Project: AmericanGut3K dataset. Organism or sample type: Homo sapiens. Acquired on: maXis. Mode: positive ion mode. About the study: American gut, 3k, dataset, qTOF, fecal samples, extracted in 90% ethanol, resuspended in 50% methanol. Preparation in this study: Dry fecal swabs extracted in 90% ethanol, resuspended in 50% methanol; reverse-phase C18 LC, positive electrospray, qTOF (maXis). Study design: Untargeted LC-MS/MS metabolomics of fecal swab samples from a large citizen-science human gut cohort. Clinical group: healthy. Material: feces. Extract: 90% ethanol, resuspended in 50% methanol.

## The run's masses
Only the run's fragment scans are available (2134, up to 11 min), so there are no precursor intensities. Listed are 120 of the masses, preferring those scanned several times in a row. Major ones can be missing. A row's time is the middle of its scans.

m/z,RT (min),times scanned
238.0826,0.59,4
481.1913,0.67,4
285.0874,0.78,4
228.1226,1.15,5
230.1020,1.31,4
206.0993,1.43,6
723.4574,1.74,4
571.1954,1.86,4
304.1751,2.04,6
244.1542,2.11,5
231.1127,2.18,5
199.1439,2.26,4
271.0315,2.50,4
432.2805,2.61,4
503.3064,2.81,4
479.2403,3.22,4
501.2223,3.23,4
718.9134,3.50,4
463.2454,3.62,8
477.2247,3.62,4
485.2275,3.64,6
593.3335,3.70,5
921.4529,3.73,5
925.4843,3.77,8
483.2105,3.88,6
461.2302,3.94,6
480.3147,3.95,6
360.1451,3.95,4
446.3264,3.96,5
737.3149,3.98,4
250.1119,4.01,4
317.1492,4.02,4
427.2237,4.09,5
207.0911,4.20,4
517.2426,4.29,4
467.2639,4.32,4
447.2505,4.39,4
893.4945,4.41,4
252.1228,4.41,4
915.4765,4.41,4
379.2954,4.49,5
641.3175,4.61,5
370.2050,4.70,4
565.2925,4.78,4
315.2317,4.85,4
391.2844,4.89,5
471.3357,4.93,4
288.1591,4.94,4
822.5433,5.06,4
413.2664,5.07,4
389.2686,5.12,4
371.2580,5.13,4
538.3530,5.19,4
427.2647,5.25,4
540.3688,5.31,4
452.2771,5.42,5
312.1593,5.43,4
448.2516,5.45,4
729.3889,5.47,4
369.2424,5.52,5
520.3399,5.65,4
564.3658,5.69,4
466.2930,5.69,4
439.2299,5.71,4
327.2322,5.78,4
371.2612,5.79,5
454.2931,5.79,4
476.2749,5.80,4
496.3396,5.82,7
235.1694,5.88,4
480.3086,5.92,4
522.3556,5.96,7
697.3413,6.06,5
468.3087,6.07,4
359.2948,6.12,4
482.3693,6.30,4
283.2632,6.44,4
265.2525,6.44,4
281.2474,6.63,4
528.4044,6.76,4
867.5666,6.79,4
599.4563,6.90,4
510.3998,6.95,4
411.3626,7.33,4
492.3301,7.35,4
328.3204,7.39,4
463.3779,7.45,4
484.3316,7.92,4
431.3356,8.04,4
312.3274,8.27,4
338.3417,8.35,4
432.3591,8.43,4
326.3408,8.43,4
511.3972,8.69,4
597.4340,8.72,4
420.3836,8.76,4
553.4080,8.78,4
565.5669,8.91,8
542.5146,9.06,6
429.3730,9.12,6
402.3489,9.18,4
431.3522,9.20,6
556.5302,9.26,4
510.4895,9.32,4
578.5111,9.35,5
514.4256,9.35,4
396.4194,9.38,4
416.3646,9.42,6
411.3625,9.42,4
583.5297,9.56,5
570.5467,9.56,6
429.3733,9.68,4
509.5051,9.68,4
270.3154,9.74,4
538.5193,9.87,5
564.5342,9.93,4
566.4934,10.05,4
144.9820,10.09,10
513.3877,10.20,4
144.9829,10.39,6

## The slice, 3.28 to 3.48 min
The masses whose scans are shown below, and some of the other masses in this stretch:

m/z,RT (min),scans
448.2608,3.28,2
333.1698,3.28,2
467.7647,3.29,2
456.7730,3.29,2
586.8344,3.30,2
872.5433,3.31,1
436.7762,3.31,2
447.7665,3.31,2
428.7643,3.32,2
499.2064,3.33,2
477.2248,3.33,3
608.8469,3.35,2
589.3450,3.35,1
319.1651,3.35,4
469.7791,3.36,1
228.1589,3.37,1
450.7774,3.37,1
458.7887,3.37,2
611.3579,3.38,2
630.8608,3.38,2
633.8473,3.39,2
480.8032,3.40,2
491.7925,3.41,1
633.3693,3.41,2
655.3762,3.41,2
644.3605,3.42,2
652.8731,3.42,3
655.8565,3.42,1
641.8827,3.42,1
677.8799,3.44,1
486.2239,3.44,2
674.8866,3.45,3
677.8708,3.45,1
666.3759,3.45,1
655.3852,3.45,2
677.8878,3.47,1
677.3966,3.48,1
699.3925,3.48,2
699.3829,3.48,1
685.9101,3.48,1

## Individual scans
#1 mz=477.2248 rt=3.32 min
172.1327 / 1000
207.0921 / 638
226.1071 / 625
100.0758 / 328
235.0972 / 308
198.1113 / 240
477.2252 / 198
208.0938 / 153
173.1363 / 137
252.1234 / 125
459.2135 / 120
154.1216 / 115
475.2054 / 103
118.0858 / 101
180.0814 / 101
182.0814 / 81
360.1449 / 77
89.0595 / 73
C25H29N6O4+; most likely C25H28N6O4 as [M+H]+. No structure assigned. (p = 0.94).
Peaks:
  100.0758 = C5H10NO+
  118.0858 = C5H12NO2+
  154.1216 = C9H16NO+
  172.1327 = C9H18NO2+
  182.0814 = C9H12NO3+
  198.1113 = C10H16NO3+
  207.0921 = C14H11N2+
  235.0972 = C14H11N4+
  360.1449 = C20H18N5O2+ loss of C5H11NO2
  459.2135 = C25H27N6O3+ loss of H2O
  477.2252 = C25H29N6O4+ precursor

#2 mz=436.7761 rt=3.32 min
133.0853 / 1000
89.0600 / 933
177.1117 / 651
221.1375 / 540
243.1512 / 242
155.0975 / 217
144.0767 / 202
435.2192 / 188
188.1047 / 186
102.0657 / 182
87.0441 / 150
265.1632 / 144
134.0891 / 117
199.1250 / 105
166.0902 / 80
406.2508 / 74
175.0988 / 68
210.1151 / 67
Small ions: 102.0657 C3H8N3O+, 89.0600 C4H9O2+, 87.0441 C4H7O2+.

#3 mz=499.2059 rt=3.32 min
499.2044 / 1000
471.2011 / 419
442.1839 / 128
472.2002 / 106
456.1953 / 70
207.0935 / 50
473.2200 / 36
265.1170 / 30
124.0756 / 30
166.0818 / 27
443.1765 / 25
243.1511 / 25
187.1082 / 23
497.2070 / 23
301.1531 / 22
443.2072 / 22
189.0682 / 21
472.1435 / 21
Elutes with scan 1, and together they fit one molecule, C25H28N6O4, as [M+H]+ there and [M+Na]+ here. The ion is then C25H28N6NaO4+.

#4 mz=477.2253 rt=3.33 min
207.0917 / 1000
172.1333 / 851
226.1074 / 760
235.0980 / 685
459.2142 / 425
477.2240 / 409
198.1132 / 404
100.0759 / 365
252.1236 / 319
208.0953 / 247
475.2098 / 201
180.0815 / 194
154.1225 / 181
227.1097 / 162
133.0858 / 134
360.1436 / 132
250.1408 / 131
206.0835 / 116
C25H29N6O4+; most likely C25H28N6O4 as [M+H]+. No structure assigned. (p = 0.94).
Peaks:
  100.0759 = C5H10NO+
  154.1225 = C9H16NO+
  172.1333 = C9H18NO2+
  206.0835 = C14H10N2+•
  207.0917 = C14H11N2+
  235.0980 = C14H11N4+
  250.1408 = C12H18N4O2+•
  360.1436 = C20H18N5O2+ loss of C5H11NO2
  459.2142 = C25H27N6O3+ loss of H2O
  477.2240 = C25H29N6O4+ precursor

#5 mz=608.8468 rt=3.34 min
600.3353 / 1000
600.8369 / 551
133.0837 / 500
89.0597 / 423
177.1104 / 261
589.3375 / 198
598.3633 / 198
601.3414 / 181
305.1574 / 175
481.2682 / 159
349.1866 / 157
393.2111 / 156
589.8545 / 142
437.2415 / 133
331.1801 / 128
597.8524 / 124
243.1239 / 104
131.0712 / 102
Small ions: 89.0597 C4H9O2+.

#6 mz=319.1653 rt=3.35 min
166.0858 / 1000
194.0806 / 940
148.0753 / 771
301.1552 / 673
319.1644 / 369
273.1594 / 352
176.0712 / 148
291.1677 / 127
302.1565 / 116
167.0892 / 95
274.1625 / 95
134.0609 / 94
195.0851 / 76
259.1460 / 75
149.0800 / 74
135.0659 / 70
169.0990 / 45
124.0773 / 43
C17H23N2O4+; most likely C17H22N2O4 as [M+H]+. No structure assigned. (p = 0.96).
Peaks:
  148.0753 = C9H10NO+ loss of C8H13NO3
  166.0858 = C9H12NO2+ loss of C8H11NO2
  194.0806 = C10H12NO3+ loss of C7H11NO
  273.1594 = C16H21N2O2+ loss of CH2O2
  301.1552 = C17H21N2O3+ loss of H2O
  319.1644 = C17H23N2O4+ precursor

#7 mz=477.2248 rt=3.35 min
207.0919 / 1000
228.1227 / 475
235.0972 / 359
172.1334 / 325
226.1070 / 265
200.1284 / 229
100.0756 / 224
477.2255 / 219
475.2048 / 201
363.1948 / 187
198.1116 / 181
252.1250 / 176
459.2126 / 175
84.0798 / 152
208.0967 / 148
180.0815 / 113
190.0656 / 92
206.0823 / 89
C25H29N6O4+; most likely C25H28N6O4 as [M+H]+. No structure assigned. (p = 0.92).
Peaks:
  84.0798 = C5H10N+
  100.0756 = C5H10NO+
  172.1334 = C9H18NO2+
  190.0656 = C14H8N+
  198.1116 = C10H16NO3+
  200.1284 = C10H18NO3+
  207.0919 = C14H11N2+
  226.1070 = C11H16NO4+
  235.0972 = C14H11N4+
  459.2126 = C25H27N6O3+ loss of H2O
  477.2255 = C25H29N6O4+ precursor

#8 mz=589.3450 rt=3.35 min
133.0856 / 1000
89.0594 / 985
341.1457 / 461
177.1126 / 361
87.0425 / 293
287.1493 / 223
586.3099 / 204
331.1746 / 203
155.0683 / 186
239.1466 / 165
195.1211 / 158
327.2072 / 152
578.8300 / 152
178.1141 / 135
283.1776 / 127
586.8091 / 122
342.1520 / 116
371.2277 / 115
The ion is C26H53O14+. A better scan would help confirm this.

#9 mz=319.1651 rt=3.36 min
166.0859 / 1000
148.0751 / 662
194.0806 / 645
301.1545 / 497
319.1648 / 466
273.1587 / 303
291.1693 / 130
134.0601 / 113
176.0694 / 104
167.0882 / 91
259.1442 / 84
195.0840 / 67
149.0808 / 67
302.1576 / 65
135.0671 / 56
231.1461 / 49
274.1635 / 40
C17H23N2O4+; most likely C17H22N2O4 as [M+H]+. No structure assigned. (p = 0.96).
Peaks:
  134.0601 = C8H8NO+ loss of C9H15NO3
  148.0751 = C9H10NO+ loss of C8H13NO3
  166.0859 = C9H12NO2+ loss of C8H11NO2
  176.0694 = C10H10NO2+ loss of C7H13NO2
  194.0806 = C10H12NO3+ loss of C7H11NO
  259.1442 = C15H19N2O2+ loss of C2H4O2
  273.1587 = C16H21N2O2+ loss of CH2O2
  291.1693 = C16H23N2O3+ loss of CO
  301.1545 = C17H21N2O3+ loss of H2O
  319.1648 = C17H23N2O4+ precursor

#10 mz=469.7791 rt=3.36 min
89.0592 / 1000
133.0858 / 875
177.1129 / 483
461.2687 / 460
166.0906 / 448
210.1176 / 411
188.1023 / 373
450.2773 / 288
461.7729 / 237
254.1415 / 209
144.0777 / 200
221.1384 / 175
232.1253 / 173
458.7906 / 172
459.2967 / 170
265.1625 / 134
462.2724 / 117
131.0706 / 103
Small ions: 133.0858 C6H13O3+, 131.0706 C6H11O3+, 89.0592 C4H9O2+.

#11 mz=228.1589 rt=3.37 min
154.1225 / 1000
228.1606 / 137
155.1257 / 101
Small ions: 154.1225 C9H16NO+. Ranked ion formulas (unconfirmed): C12H22NO3+ 0.31.

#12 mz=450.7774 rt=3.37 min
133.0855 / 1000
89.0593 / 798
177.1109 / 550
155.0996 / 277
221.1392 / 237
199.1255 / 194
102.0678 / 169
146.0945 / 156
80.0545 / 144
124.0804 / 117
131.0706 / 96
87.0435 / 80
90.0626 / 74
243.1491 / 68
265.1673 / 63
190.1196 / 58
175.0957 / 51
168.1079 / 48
Small ions: 133.0855 C6H13O3+, 131.0706 C6H11O3+, 89.0593 C4H9O2+, 87.0435 C4H7O2+.

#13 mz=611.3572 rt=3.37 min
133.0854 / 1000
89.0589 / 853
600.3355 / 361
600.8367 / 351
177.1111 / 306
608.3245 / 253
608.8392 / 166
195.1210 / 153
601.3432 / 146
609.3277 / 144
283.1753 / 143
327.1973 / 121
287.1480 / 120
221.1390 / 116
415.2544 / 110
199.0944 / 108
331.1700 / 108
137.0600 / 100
Tentative composition C34H52NaO8+. A better scan would help confirm this. (p = 0.62).
Peaks:
  137.0600 = C8H9O2+
  199.0944 = C8H16NaO4+
  283.1753 = C12H27O7+
  287.1480 = C14H23O6+
  331.1700 = C23H23O2+

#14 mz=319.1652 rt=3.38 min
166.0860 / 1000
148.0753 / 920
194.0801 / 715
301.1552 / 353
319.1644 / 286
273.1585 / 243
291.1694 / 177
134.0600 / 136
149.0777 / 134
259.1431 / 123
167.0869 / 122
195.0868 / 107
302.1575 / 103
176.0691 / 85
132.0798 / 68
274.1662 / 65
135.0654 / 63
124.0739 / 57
C17H23N2O4+; most likely C17H22N2O4 as [M+H]+. No structure assigned. (p = 0.95).
Peaks:
  132.0798 = C9H10N+ loss of C8H13NO4
  134.0600 = C8H8NO+ loss of C9H15NO3
  148.0753 = C9H10NO+ loss of C8H13NO3
  166.0860 = C9H12NO2+ loss of C8H11NO2
  194.0801 = C10H12NO3+ loss of C7H11NO
  259.1431 = C15H19N2O2+ loss of C2H4O2
  273.1585 = C16H21N2O2+ loss of CH2O2
  291.1694 = C16H23N2O3+ loss of CO
  301.1552 = C17H21N2O3+ loss of H2O
  319.1644 = C17H23N2O4+ precursor

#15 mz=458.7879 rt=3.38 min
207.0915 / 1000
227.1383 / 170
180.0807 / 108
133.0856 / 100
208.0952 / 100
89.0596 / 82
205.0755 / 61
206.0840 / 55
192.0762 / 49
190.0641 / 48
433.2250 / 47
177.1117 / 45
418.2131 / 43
Small ions: 133.0856 C6H13O3+, 89.0596 C4H9O2+.

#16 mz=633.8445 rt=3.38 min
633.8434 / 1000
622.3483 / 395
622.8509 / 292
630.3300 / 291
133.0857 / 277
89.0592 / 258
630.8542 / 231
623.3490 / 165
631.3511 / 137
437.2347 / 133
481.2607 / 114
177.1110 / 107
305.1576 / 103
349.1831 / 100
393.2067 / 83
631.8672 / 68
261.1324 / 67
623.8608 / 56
Small ions: 133.0857 C6H13O3+, 89.0592 C4H9O2+.

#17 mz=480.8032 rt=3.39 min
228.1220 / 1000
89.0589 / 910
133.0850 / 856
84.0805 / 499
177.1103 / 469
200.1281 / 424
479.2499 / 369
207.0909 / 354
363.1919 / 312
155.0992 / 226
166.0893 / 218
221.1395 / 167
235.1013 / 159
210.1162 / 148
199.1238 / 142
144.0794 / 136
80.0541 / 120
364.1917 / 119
Small ions: 89.0589 C4H9O2+, 84.0805 C5H10N+.

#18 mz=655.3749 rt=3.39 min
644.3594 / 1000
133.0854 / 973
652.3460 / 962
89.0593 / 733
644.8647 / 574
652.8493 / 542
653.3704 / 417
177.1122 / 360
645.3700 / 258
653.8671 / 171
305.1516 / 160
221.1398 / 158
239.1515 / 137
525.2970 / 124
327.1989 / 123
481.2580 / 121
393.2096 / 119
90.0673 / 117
Tentative composition C40H51N2O6+. This spectrum alone may not be enough to confirm it.

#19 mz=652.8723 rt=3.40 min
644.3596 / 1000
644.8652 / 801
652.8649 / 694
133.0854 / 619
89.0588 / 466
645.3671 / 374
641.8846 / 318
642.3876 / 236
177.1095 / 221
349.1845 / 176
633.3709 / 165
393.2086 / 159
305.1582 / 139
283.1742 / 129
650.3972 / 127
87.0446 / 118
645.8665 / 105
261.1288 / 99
Small ions: 89.0588 C4H9O2+, 87.0446 C4H7O2+.

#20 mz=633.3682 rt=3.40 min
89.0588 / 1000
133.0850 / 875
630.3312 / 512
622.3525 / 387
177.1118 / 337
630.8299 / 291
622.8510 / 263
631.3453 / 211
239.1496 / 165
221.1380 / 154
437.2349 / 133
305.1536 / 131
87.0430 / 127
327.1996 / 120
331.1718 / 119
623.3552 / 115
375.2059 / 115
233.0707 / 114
Tentative composition C28H57O15+. A better scan would help confirm this.

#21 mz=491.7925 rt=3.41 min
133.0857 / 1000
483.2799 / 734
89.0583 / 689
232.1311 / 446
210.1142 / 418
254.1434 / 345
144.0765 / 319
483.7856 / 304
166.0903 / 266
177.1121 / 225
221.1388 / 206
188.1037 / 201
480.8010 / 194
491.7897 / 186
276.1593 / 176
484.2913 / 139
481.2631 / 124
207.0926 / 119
Small ions: 144.0765 C5H10N3O2+, 133.0857 C6H13O3+.

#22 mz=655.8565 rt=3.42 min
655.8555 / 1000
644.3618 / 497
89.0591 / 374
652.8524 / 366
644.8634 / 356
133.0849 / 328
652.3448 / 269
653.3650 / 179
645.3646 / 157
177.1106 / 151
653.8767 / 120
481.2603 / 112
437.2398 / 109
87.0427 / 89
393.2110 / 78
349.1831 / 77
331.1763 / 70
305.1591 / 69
Small ions: 89.0591 C4H9O2+.

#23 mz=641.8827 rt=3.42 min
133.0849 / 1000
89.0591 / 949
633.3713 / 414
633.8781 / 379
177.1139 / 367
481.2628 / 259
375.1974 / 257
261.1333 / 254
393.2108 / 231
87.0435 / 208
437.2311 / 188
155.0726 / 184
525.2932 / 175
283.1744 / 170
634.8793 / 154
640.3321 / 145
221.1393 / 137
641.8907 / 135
Small ions: 89.0591 C4H9O2+, 87.0435 C4H7O2+.

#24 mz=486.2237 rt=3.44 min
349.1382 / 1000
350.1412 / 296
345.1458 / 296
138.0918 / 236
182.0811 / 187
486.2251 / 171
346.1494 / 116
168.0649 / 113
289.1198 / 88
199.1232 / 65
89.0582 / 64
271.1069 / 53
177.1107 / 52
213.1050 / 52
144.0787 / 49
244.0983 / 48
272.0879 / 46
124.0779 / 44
Tentative composition C25H32N3O7+. A better scan would help confirm this. (p = 0.63).
Peaks:
  138.0918 = C8H12NO+
  168.0649 = C8H10NO3+
  182.0811 = C9H12NO3+
  199.1232 = C13H15N2+
  271.1069 = C15H15N2O3+
  272.0879 = C10H14N3O6+
  349.1382 = C17H21N2O6+ loss of C8H11NO
  486.2251 = C25H32N3O7+ precursor

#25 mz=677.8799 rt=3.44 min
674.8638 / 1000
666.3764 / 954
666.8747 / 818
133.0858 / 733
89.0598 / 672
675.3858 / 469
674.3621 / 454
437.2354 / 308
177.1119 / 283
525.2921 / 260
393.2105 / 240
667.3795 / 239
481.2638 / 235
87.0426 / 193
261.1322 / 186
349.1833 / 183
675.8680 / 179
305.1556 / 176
Small ions: 133.0858 C6H13O3+, 89.0598 C4H9O2+.

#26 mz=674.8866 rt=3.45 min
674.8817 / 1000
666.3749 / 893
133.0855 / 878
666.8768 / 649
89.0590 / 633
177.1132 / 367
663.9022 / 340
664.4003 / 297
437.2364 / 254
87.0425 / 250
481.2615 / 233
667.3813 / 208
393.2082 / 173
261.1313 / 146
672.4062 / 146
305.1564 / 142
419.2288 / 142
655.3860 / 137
Small ions: 133.0855 C6H13O3+, 89.0590 C4H9O2+.

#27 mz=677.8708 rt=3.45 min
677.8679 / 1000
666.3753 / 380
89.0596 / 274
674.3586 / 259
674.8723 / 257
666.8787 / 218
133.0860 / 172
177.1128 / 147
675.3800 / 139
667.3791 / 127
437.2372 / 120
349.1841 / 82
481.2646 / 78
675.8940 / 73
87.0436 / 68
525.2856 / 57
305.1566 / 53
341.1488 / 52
Small ions: 133.0860 C6H13O3+, 89.0596 C4H9O2+, 87.0436 C4H7O2+.

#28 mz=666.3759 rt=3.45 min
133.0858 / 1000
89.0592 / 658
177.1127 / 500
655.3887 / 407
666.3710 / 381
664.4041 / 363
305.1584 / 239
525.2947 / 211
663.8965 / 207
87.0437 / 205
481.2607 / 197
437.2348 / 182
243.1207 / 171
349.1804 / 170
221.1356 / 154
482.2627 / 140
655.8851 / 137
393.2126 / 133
Small ions: 133.0858 C6H13O3+, 89.0592 C4H9O2+, 87.0437 C4H7O2+.

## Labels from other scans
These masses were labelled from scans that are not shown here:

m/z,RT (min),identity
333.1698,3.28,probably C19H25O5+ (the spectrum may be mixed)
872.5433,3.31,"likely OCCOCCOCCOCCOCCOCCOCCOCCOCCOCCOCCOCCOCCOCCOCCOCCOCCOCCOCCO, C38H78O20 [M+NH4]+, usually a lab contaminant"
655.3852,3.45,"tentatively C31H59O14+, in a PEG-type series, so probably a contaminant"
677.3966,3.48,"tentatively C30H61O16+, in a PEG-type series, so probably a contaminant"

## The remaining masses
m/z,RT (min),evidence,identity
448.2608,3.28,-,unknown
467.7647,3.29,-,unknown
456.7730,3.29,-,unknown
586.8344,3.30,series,"likely an ethoxylated polymer, one of a series 44.026 Da apart in neutral mass"
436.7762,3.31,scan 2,unknown
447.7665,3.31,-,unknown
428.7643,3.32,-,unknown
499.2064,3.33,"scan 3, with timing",probably [M+Na]+ of the molecule that gives 477.2248 (C25H28N6O4)
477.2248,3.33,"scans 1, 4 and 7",probably C25H28N6O4 [M+H]+
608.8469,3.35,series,"likely an ethoxylated polymer, one of a series 44.026 Da apart in neutral mass"
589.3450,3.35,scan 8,"probably C26H53O14+, in a PEG-type series, so probably a contaminant"
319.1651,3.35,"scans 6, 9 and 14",probably C17H22N2O4 [M+H]+
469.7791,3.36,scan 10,unknown
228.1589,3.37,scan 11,unknown
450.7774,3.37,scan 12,unknown
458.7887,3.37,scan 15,unknown
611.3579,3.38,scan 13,tentatively C34H52NaO8+
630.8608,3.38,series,"likely an ethoxylated polymer, one of a series 44.026 Da apart in neutral mass"
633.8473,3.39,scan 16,unknown
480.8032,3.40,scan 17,unknown
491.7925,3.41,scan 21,unknown
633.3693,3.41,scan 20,"tentatively C28H57O15+, in a PEG-type series, so probably a contaminant"
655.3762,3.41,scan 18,tentatively C40H51N2O6+
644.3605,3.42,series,"likely an ethoxylated polymer, one of a series 44.026 Da apart in neutral mass"
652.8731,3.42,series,"likely an ethoxylated polymer, one of a series 44.026 Da apart in neutral mass"
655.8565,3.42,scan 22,unknown
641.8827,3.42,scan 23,unknown
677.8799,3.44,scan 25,unknown
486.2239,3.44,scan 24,tentatively C25H32N3O7+
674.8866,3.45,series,"likely an ethoxylated polymer, one of a series 44.026 Da apart in neutral mass"
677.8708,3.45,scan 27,unknown
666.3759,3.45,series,"likely an ethoxylated polymer, one of a series 44.026 Da apart in neutral mass"
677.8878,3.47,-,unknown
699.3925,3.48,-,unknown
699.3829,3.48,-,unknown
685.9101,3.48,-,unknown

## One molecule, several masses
- At 3.33 min, 2 masses probably come from one molecule, C25H28N6O4: 477.2248 [M+H]+ and 499.2064 [M+Na]+.